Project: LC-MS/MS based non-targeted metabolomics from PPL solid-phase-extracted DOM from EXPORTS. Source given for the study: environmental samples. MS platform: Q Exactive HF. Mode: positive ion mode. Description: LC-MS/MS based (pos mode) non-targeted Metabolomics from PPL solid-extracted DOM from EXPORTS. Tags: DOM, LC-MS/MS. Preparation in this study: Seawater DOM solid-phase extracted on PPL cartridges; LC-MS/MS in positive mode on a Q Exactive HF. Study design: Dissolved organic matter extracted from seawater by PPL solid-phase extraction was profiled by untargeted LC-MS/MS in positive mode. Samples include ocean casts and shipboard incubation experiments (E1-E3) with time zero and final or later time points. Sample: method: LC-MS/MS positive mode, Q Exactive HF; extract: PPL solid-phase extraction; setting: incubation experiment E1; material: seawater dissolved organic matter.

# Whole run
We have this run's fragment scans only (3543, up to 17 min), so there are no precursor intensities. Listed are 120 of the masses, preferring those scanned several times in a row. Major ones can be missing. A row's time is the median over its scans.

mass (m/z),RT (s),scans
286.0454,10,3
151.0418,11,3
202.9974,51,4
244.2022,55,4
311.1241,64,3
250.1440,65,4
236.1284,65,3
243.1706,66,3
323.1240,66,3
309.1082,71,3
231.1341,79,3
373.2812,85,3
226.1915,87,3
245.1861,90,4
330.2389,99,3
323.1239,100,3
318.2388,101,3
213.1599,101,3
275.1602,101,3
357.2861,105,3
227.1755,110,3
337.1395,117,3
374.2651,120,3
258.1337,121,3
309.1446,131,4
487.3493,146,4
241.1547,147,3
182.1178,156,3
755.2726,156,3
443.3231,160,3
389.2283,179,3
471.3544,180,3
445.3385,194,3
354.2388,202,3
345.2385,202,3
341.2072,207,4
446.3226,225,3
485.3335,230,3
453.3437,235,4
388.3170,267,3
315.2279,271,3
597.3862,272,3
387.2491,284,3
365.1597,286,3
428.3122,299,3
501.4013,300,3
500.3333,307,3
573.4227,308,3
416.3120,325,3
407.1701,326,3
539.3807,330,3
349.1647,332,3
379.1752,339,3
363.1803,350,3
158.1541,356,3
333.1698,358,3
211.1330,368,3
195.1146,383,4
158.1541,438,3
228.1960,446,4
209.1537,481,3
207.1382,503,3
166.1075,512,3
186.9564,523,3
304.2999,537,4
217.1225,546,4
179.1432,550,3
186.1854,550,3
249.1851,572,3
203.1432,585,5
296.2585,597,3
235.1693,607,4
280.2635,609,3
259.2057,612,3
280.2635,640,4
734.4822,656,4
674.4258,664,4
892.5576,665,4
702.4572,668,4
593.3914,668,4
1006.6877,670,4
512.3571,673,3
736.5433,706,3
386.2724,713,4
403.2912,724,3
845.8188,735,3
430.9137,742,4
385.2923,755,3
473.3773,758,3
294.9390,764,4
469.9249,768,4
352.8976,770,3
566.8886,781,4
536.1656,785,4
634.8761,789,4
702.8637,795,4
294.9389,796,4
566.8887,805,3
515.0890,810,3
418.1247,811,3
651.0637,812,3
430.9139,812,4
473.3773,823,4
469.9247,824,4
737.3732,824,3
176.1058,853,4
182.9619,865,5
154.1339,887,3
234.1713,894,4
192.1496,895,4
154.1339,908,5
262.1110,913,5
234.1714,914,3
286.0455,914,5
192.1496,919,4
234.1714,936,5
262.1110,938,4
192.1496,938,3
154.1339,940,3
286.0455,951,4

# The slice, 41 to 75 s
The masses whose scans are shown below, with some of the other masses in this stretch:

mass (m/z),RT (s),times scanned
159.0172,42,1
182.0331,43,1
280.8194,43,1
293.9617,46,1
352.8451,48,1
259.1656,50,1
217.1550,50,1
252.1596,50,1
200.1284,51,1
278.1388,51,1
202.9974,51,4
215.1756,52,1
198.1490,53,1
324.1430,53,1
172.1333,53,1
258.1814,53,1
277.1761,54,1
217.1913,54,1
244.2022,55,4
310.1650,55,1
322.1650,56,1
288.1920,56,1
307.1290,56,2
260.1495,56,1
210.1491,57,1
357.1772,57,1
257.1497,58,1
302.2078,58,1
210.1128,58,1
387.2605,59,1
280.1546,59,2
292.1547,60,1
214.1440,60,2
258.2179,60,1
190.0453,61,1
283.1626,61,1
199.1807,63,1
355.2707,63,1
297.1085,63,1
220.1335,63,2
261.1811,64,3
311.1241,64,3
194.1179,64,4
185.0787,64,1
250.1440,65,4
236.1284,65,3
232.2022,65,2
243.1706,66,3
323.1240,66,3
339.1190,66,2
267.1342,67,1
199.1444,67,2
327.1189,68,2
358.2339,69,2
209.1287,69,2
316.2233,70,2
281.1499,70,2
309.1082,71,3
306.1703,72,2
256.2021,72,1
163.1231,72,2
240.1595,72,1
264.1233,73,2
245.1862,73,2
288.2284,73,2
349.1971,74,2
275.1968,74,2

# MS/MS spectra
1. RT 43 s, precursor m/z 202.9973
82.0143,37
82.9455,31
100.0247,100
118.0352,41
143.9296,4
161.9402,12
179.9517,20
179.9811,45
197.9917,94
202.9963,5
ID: Probably not a sample metabolite as such: magnesium adduct ion, MgC4H7N2O4S+.

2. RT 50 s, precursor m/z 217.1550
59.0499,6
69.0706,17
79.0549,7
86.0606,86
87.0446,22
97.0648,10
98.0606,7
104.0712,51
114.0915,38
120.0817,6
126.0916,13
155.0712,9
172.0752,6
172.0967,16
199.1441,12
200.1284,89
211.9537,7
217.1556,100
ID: C10H21N2O3+; most likely C10H20N2O3 as [M+H]+. No structure assigned. Likely class: Carboxylic acids and derivatives.
Ranked candidates for C10H20N2O3 [M+H]+: 4-(6-aminohexanoylamino)butanoic acid, NCCCCCC(=O)NCCCC(=O)O (in silico) 0.17 | not listed 0.83
Peak assignments: 217.1556: precursor | 200.1284: C10H18NO3+ (NH3 lost) | 199.1441: C10H19N2O2+ (H2O lost) | 172.0967: C8H14NO3+ (C2H7N lost) | 126.0916: C7H12NO+ (C3H9NO2 lost) | 120.0817: C8H10N+ | 114.0915: C6H12NO+ | 104.0712: C4H10NO2+ | 98.0606: C5H8NO+ | 97.0648: C6H9O+ | 87.0446: C4H7O2+ | 86.0606: C4H8NO+ | 79.0549: C6H7+ | 69.0706: C5H9+ | 59.0499: C3H7O+

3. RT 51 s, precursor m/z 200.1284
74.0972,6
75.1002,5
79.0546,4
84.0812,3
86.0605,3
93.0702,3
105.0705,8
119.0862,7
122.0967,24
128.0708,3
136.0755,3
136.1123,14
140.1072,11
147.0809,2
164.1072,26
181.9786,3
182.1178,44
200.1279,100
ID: Appears at about the same time as scan 2, and together they fit one molecule, C10H20N2O3, as [M+H]+ there and [M+H-NH3]+ here. So this ion is probably C10H18NO3+.
Peak assignments: 200.1279: precursor | 182.1178: C10H16NO2+ (H2O lost) | 164.1072: C10H14NO+ (2 H2O lost) | 147.0809: C10H11O+ (2 H2O + NH3 lost) | 140.1072: C8H14NO+ (C2H4O2 lost) | 136.1123: C9H14N+ (CH2O2 + H2O lost) | 136.0755: C8H10NO+ | 128.0708: C6H10NO2+ (C4H8O lost) | 122.0967: C8H12N+ (C2H6O3 lost) | 119.0862: C9H11+ | 105.0705: C8H9+ | 93.0702: C7H9+ | 86.0605: C4H8NO+ | 84.0812: C5H10N+ | 79.0546: C6H7+ | 74.0972: C4H12N+

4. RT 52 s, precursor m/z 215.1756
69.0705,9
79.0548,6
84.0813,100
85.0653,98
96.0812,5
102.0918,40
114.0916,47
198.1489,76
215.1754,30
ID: C11H23N2O2+; most likely C11H22N2O2 as [M+H]+. No structure assigned.
Ranked candidates for C11H22N2O2 [M+H]+: 6-amino-N-(4-oxopentyl)hexanamide, CC(=O)CCCNC(=O)CCCCCN 0.43 | not listed 0.57
Peak assignments: 215.1754: precursor | 198.1489: C11H20NO2+ (NH3 lost) | 114.0916: C6H12NO+ | 102.0918: C5H12NO+ | 96.0812: C6H10N+ | 85.0653: C5H9O+ | 84.0813: C5H10N+ | 79.0548: C6H7+ | 69.0705: C5H9+

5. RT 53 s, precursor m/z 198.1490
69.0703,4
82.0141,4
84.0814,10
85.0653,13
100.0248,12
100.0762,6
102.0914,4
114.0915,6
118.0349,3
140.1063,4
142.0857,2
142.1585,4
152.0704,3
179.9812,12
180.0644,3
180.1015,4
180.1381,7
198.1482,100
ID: Appears at about the same time as scan 4, and the two masses fit one molecule, C11H22N2O2, as [M+H]+ there and [M+H-NH3]+ here. So this ion is probably C11H20NO2+.
Peak assignments: 198.1482: precursor | 180.1381: C11H18NO+ (H2O lost) | 114.0915: C6H12NO+ (C5H8O lost) | 102.0914: C5H12NO+ (C6H8O lost) | 100.0762: C5H10NO+ (C6H10O lost) | 85.0653: C5H9O+ | 84.0814: C5H10N+ | 69.0703: C5H9+

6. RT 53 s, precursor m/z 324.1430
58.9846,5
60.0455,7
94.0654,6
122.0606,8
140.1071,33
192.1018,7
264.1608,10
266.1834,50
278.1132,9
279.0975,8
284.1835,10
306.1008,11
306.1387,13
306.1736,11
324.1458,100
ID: Precursor loses C5H8O4 to 192.1018. Fragments with one fitting formula: 140.1071 C8H14NO+, 122.0606 C7H8NO+, 94.0654 C6H8N+.

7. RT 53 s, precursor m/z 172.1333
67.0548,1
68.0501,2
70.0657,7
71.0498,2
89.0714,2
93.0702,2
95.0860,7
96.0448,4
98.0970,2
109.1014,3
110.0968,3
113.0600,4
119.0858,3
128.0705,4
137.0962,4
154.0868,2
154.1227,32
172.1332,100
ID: C9H18NO2+; most likely C9H17NO2 as [M+H]+. No structure assigned.
Peak assignments: 172.1332: precursor | 154.1227: C9H16NO+ (H2O lost) | 137.0962: C9H13O+ (H2O + NH3 lost) | 128.0705: C6H10NO2+ (C3H8 lost) | 119.0858: C9H11+ (2 H2O + NH3 lost) | 113.0600: C6H9O2+ (C3H9N lost) | 110.0968: C7H12N+ (C2H6O2 lost) | 109.1014: C8H13+ (CH5NO2 lost) | 98.0970: C6H12N+ (C3H6O2 lost) | 95.0860: C7H11+ (C2H7NO2 lost) | 93.0702: C7H9+ | 71.0498: C4H7O+ | 70.0657: C4H8N+ | 68.0501: C4H6N+ | 67.0548: C5H7+

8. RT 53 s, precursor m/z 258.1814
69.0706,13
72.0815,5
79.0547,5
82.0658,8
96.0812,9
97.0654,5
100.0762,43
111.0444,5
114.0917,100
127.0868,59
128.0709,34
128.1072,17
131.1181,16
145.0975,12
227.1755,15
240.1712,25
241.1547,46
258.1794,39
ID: C12H24N3O3+; most likely C12H23N3O3 as [M+H]+. No structure assigned.
Peak assignments: 258.1794: precursor | 241.1547: C12H21N2O3+ (NH3 lost) | 240.1712: C12H22N3O2+ (H2O lost) | 145.0975: C6H13N2O2+ | 131.1181: C6H15N2O+ | 128.1072: C7H14NO+ | 128.0709: C6H10NO2+ | 127.0868: C6H11N2O+ | 114.0917: C6H12NO+ | 111.0444: C6H7O2+ | 100.0762: C5H10NO+ | 97.0654: C6H9O+ | 96.0812: C6H10N+ | 82.0658: C5H8N+ | 79.0547: C6H7+ | 72.0815: C4H10N+ | 69.0706: C5H9+

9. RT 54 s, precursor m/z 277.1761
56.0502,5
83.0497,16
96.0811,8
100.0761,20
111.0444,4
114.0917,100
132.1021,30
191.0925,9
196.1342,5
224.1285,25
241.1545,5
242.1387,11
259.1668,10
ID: Best ion formula, uncertain: C12H25N2O5+.
Ranked candidates for C12H21NO5 [M+NH4]+: 6-(5-carboxypentylamino)-6-oxohexanoic acid, O=C(O)CCCCCNC(=O)CCCCC(=O)O 0.29 | not listed 0.71
Peak assignments: 259.1668: C12H23N2O4+ (H2O lost) | 242.1387: C12H20NO4+ (H2O + NH3 lost) | 224.1285: C12H18NO3+ (2 H2O + NH3 lost) | 196.1342: C11H18NO2+ | 191.0925: C8H15O5+ (C4H10N2 lost) | 132.1021: C6H14NO2+ | 114.0917: C6H12NO+ | 111.0444: C6H7O2+ | 100.0761: C5H10NO+ | 96.0811: C6H10N+ | 83.0497: C5H7O+ | 56.0502: C3H6N+

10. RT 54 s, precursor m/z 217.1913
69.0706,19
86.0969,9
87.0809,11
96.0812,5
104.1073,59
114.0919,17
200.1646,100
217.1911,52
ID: C11H25N2O2+; most likely C11H24N2O2 as [M+H]+. No structure assigned.
Ranked candidates for C11H24N2O2 [M+H]+: 6-amino-N-(5-hydroxypentyl)hexanamide, NCCCCCC(=O)NCCCCCO 0.39 | 5-amino-N-(5-hydroxypentyl)hexanamide, CC(N)CCCC(=O)NCCCCCO 0.04 | not listed 0.57
Peak assignments: 217.1911: precursor | 200.1646: C11H22NO2+ (NH3 lost) | 114.0919: C6H12NO+ | 104.1073: C5H14NO+ | 96.0812: C6H10N+ | 87.0809: C5H11O+ | 86.0969: C5H12N+ | 69.0706: C5H9+

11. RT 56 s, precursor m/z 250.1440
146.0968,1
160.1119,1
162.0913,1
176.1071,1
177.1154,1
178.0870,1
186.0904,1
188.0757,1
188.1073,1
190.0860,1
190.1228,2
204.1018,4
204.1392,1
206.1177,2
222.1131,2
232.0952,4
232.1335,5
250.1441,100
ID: Ion formula C14H20NO3+; adduct and structure open.
Peak assignments: 250.1441: precursor | 232.1335: C14H18NO2+ (H2O lost) | 222.1131: C12H16NO3+ (C2H4 lost) | 206.1177: C12H16NO2+ (C2H4O lost) | 204.1392: C13H18NO+ (CH2O2 lost) | 204.1018: C12H14NO2+ (C2H6O lost) | 190.1228: C12H16NO+ (C2H4O2 lost) | 190.0860: C11H12NO2+ (C3H8O lost) | 188.1073: C12H14NO+ (C2H6O2 lost) | 178.0870: C10H12NO2+ (C4H8O lost) | 177.1154: C11H15NO+• | 176.1071: C11H14NO+ (C3H6O2 lost) | 162.0913: C10H12NO+ (C4H8O2 lost) | 160.1119: C11H14N+ (C3H6O3 lost) | 146.0968: C10H12N+

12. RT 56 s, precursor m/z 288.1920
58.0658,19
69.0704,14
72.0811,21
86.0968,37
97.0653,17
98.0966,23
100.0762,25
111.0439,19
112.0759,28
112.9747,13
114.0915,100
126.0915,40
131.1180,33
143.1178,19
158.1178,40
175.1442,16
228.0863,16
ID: Best ion formula, uncertain: C13H26N3O4+.
Peak assignments: 175.1442: C8H19N2O2+ | 158.1178: C8H16NO2+ | 143.1178: C7H15N2O+ | 131.1180: C6H15N2O+ | 126.0915: C7H12NO+ | 114.0915: C6H12NO+ | 112.0759: C6H10NO+ | 111.0439: C6H7O2+ | 100.0762: C5H10NO+ | 98.0966: C6H12N+ | 97.0653: C6H9O+ | 86.0968: C5H12N+ | 72.0811: C4H10N+ | 69.0704: C5H9+ | 58.0658: C3H8N+

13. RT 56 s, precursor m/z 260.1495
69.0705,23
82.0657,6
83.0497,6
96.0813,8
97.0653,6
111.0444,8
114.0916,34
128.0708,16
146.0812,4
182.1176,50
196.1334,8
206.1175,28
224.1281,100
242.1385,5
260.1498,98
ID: C12H22NO5+; most likely C12H21NO5 as [M+H]+. No structure assigned.
Peak assignments: 260.1498: precursor | 224.1281: C12H18NO3+ (2 H2O lost) | 206.1175: C12H16NO2+ (3 H2O lost) | 196.1334: C11H18NO2+ (CH2O2 + H2O lost) | 182.1176: C10H16NO2+ (C2H6O3 lost) | 146.0812: C6H12NO3+ | 128.0708: C6H10NO2+ | 114.0916: C6H12NO+ | 111.0444: C6H7O2+ | 97.0653: C6H9O+ | 96.0813: C6H10N+ | 83.0497: C5H7O+ | 82.0657: C5H8N+ | 69.0705: C5H9+

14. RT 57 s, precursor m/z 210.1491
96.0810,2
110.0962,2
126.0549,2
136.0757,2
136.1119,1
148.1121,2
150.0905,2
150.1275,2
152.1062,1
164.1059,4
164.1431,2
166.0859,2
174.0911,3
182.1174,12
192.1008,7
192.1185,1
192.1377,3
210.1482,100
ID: Ion formula C12H20NO2+; adduct and structure open.
Peak assignments: 210.1482: precursor | 182.1174: C10H16NO2+ (C2H4 lost) | 166.0859: C9H12NO2+ (C3H8 lost) | 164.1431: C11H18N+ (CH2O2 lost) | 150.1275: C10H16N+ (C2H4O2 lost) | 148.1121: C10H14N+ (C2H6O2 lost) | 136.1119: C9H14N+ (C3H6O2 lost) | 136.0757: C8H10NO+ (C4H10O lost) | 126.0549: C6H8NO2+ (C6H12 lost) | 110.0962: C7H12N+ | 96.0810: C6H10N+

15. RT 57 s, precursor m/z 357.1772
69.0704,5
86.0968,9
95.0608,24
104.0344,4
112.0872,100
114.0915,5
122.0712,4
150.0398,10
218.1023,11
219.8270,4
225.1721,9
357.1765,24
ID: C15H25N4O6+; most likely C15H24N4O6 as [M+H]+. No structure assigned. Likely class: Carboxylic acids and derivatives.
Ranked candidates for C15H24N4O6 [M+H]+: CCC(C)C(NC(=O)C(O)C(O)C(=O)O)C(=O)NCCc1cnc[nH]1 (in silico) 0.15 | not listed 0.85
Peak assignments: 357.1765: precursor | 225.1721: C11H21N4O+ | 218.1023: C9H16NO5+ | 150.0398: C4H8NO5+ | 122.0712: C6H8N3+ | 112.0872: C5H10N3+ | 104.0344: C3H6NO3+ | 95.0608: C5H7N2+ | 86.0968: C5H12N+ | 69.0704: C5H9+

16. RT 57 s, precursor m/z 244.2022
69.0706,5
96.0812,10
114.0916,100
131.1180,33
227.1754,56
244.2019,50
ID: Ion formula C12H26N3O2+; adduct and structure open.
Peak assignments: 244.2019: precursor | 227.1754: C12H23N2O2+ (NH3 lost) | 131.1180: C6H15N2O+ | 114.0916: C6H12NO+ | 96.0812: C6H10N+ | 69.0706: C5H9+

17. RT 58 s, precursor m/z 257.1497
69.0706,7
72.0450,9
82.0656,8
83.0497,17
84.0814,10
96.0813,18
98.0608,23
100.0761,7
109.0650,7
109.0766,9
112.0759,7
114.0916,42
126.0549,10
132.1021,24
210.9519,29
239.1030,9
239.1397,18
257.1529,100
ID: Precursor loses H2O to 239.1397. Fragments with one fitting formula: 132.1021 C6H14NO2+, 126.0549 C6H8NO2+, 114.0916 C6H12NO+, 112.0759 C6H10NO+, 109.0766 C6H9N2+, 109.0650 C7H9O+, 100.0761 C5H10NO+, 98.0608 C5H8NO+, 96.0813 C6H10N+, 84.0814 C5H10N+, 83.0497 C5H7O+, 82.0656 C5H8N+, 72.0450 C3H6NO+, 69.0706 C5H9+. Often a marker: 84.0814 (lysine or pipecolate immonium); isomers are possible.

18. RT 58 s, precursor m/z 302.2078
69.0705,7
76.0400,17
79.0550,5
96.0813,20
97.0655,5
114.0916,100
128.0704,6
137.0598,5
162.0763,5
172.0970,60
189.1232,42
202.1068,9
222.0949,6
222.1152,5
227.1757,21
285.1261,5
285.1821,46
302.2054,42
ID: C14H28N3O4+; most likely C14H27N3O4 as [M+H]+. No structure assigned.
Ranked candidates for C14H27N3O4 [M+H]+: NCCCCCC(=O)NCCCCCC(=O)NCC(=O)O (in silico) 0.24 | not listed 0.76
Peak assignments: 302.2054: precursor | 285.1821: C14H25N2O4+ (NH3 lost) | 227.1757: C12H23N2O2+ (C2H5NO2 lost) | 189.1232: C8H17N2O3+ | 172.0970: C8H14NO3+ | 162.0763: C6H12NO4+ | 137.0598: C8H9O2+ | 128.0704: C6H10NO2+ | 114.0916: C6H12NO+ | 97.0655: C6H9O+ | 96.0813: C6H10N+ | 79.0550: C6H7+ | 76.0400: C2H6NO2+ | 69.0705: C5H9+

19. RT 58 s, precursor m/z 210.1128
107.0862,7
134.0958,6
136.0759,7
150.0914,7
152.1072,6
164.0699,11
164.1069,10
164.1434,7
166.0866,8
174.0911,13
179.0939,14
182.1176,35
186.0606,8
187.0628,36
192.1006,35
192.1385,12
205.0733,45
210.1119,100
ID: Best ion formula, uncertain: C11H16NO3+.

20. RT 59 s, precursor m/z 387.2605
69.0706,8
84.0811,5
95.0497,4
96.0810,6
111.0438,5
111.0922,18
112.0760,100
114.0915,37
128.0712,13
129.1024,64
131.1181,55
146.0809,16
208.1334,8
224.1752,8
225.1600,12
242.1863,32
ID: Fragments with one fitting formula: 131.1181 C6H15N2O+, 129.1024 C6H13N2O+, 128.0712 C6H10NO2+, 114.0915 C6H12NO+, 112.0760 C6H10NO+, 111.0922 C6H11N2+, 96.0810 C6H10N+. Candidate ion formulas, none certain: C18H35N4O5+, score 0.22.

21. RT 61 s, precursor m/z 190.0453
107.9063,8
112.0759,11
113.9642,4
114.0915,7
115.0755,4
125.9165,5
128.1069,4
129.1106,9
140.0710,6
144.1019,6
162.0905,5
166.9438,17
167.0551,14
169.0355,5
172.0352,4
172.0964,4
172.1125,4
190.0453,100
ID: Precursor loses H2O to 172.0352.

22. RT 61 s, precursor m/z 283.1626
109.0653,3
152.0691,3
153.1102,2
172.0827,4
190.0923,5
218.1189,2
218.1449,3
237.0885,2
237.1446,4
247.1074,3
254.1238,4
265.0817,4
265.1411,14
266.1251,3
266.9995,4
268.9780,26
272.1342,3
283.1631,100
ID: Ion formula C12H24N2NaO4+; adduct and structure open. Another ion of the same compound would help confirm this.

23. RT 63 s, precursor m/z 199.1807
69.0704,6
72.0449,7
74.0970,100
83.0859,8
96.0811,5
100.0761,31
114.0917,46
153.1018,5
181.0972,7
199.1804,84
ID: C11H23N2O+; most likely C11H22N2O as [M+H]+. No structure assigned.
Ranked candidates for C11H22N2O [M+H]+: 3-cyclohexyl-1,1-diethylurea, CCN(CC)C(=O)NC1CCCCC1 0.20 | not listed 0.80
Peak assignments: 199.1804: precursor | 114.0917: C6H12NO+ (C5H11N lost) | 100.0761: C5H10NO+ (C6H13N lost) | 96.0811: C6H10N+ | 83.0859: C6H11+ | 74.0970: C4H12N+ | 72.0449: C3H6NO+ | 69.0704: C5H9+

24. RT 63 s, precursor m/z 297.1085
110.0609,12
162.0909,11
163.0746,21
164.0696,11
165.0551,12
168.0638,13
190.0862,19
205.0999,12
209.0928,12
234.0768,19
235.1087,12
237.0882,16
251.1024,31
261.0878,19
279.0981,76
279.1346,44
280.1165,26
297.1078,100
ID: Ion formula C13H17N2O6+; adduct and structure open.
Peak assignments: 297.1078: precursor | 279.0981: C13H15N2O5+ (H2O lost) | 261.0878: C13H13N2O4+ (2 H2O lost) | 237.0882: C11H13N2O4+ (C2H4O2 lost) | 235.1087: C12H15N2O3+ (CH2O3 lost) | 234.0768: C12H12NO4+ (CH5NO2 lost) | 209.0928: C10H13N2O3+ (C3H4O3 lost) | 190.0862: C11H12NO2+ | 165.0551: C9H9O3+ | 162.0909: C10H12NO+ | 110.0609: C6H8NO+

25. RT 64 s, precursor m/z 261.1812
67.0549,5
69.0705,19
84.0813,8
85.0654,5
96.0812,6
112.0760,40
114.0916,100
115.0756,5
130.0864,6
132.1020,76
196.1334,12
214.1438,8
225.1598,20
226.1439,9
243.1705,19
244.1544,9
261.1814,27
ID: C12H25N2O4+; most likely C12H24N2O4 as [M+H]+. No structure assigned.
Peak assignments: 261.1814: precursor | 244.1544: C12H22NO4+ (NH3 lost) | 243.1705: C12H23N2O3+ (H2O lost) | 226.1439: C12H20NO3+ (H2O + NH3 lost) | 225.1598: C12H21N2O2+ (2 H2O lost) | 214.1438: C11H20NO3+ (CH5NO lost) | 196.1334: C11H18NO2+ | 132.1020: C6H14NO2+ | 130.0864: C6H12NO2+ | 115.0756: C6H11O2+ | 114.0916: C6H12NO+ | 112.0760: C6H10NO+ | 96.0812: C6H10N+ | 85.0654: C5H9O+ | 84.0813: C5H10N+ | 69.0705: C5H9+ | 67.0549: C5H7+

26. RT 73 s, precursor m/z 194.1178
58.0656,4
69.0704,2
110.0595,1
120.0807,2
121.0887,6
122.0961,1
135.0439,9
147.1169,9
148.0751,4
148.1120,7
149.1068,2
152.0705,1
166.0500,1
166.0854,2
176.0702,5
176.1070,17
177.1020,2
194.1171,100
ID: Ion formula C11H16NO2+; adduct and structure open.
Peak assignments: 194.1171: precursor | 176.1070: C11H14NO+ (H2O lost) | 152.0705: C8H10NO2+ (C3H6 lost) | 148.1120: C10H14N+ (CH2O2 lost) | 135.0439: C8H7O2+ (C3H9N lost) | 122.0961: C8H12N+ (C3H4O2 lost) | 121.0887: C8H11N+• | 120.0807: C8H10N+ (C3H6O2 lost) | 110.0595: C6H8NO+ (C5H8O lost) | 69.0704: C5H9+ | 58.0656: C3H8N+

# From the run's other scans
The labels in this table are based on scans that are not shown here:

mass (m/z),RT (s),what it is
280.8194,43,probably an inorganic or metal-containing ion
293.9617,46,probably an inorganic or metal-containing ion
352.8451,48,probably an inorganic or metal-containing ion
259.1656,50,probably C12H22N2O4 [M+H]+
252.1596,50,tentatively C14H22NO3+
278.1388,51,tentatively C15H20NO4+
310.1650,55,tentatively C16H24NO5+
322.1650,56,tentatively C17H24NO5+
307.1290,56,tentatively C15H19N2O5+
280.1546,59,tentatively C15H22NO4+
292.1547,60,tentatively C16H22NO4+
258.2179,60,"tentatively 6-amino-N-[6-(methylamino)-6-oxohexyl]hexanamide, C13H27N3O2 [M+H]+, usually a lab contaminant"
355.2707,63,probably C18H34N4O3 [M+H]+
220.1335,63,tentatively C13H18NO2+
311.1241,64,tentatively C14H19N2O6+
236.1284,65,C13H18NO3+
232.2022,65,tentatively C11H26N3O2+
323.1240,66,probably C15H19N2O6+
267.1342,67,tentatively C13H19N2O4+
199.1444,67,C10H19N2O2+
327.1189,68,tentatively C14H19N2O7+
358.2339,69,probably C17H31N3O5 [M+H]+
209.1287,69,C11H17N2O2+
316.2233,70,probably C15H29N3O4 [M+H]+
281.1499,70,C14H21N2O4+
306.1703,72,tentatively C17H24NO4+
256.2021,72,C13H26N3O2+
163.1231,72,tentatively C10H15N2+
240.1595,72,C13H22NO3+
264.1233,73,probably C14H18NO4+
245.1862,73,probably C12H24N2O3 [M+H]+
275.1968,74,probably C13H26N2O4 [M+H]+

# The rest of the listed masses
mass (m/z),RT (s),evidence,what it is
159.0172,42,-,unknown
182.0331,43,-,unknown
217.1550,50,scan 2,probably C10H20N2O3 [M+H]+
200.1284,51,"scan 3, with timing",probably [M+H-NH3]+ of the molecule that gives 217.1550 (C10H20N2O3)
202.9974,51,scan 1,probably a magnesium adduct ion
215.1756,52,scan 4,probably C11H22N2O2 [M+H]+
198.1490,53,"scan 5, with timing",probably [M+H-NH3]+ of the molecule that gives 215.1756 (C11H22N2O2)
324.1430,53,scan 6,unknown
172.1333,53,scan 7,probably C9H17NO2 [M+H]+
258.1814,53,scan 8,probably C12H23N3O3 [M+H]+
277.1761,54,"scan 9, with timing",probably [M+NH4]+ of the molecule that gives 260.1495 (C12H21NO5)
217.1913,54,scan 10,probably C11H24N2O2 [M+H]+
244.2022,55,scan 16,C12H26N3O2+
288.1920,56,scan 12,tentatively C13H26N3O4+
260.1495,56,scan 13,probably C12H21NO5 [M+H]+
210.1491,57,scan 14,C12H20NO2+
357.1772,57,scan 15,probably C15H24N4O6 [M+H]+
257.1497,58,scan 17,unknown
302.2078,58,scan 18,probably C14H27N3O4 [M+H]+
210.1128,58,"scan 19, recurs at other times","tentatively C11H16NO3+ (perhaps background, or a peak's tail)"
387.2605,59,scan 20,unknown
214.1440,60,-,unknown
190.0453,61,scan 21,unknown
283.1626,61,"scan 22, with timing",probably [M+Na]+ of the molecule that gives 261.1811 (C12H24N2O4)
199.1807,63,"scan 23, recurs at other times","probably C11H22N2O [M+H]+ (perhaps background, or a peak's tail)"
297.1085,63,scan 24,C13H17N2O6+
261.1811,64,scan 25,probably C12H24N2O4 [M+H]+
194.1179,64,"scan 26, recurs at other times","C11H16NO2+ (perhaps background, or a peak's tail)"
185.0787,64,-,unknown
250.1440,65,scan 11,C14H20NO3+
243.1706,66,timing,probably [M+H-H2O]+ of the molecule that gives 261.1811 (C12H24N2O4)
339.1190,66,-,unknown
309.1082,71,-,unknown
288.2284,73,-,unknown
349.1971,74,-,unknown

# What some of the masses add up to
- At 50 s, 2 masses probably come from one molecule, C10H20N2O3: 217.1550 [M+H]+ and 200.1284 [M+H-NH3]+.
- At 52 s, 2 masses probably come from one molecule, C11H22N2O2: 215.1756 [M+H]+ and 198.1490 [M+H-NH3]+.
- At 56 s, 2 masses probably come from one molecule, C12H21NO5: 260.1495 [M+H]+ and 277.1761 [M+NH4]+.
- At 64 s, 3 masses probably come from one molecule, C12H24N2O4: 261.1811 [M+H]+, 283.1626 [M+Na]+ and 243.1706 [M+H-H2O]+.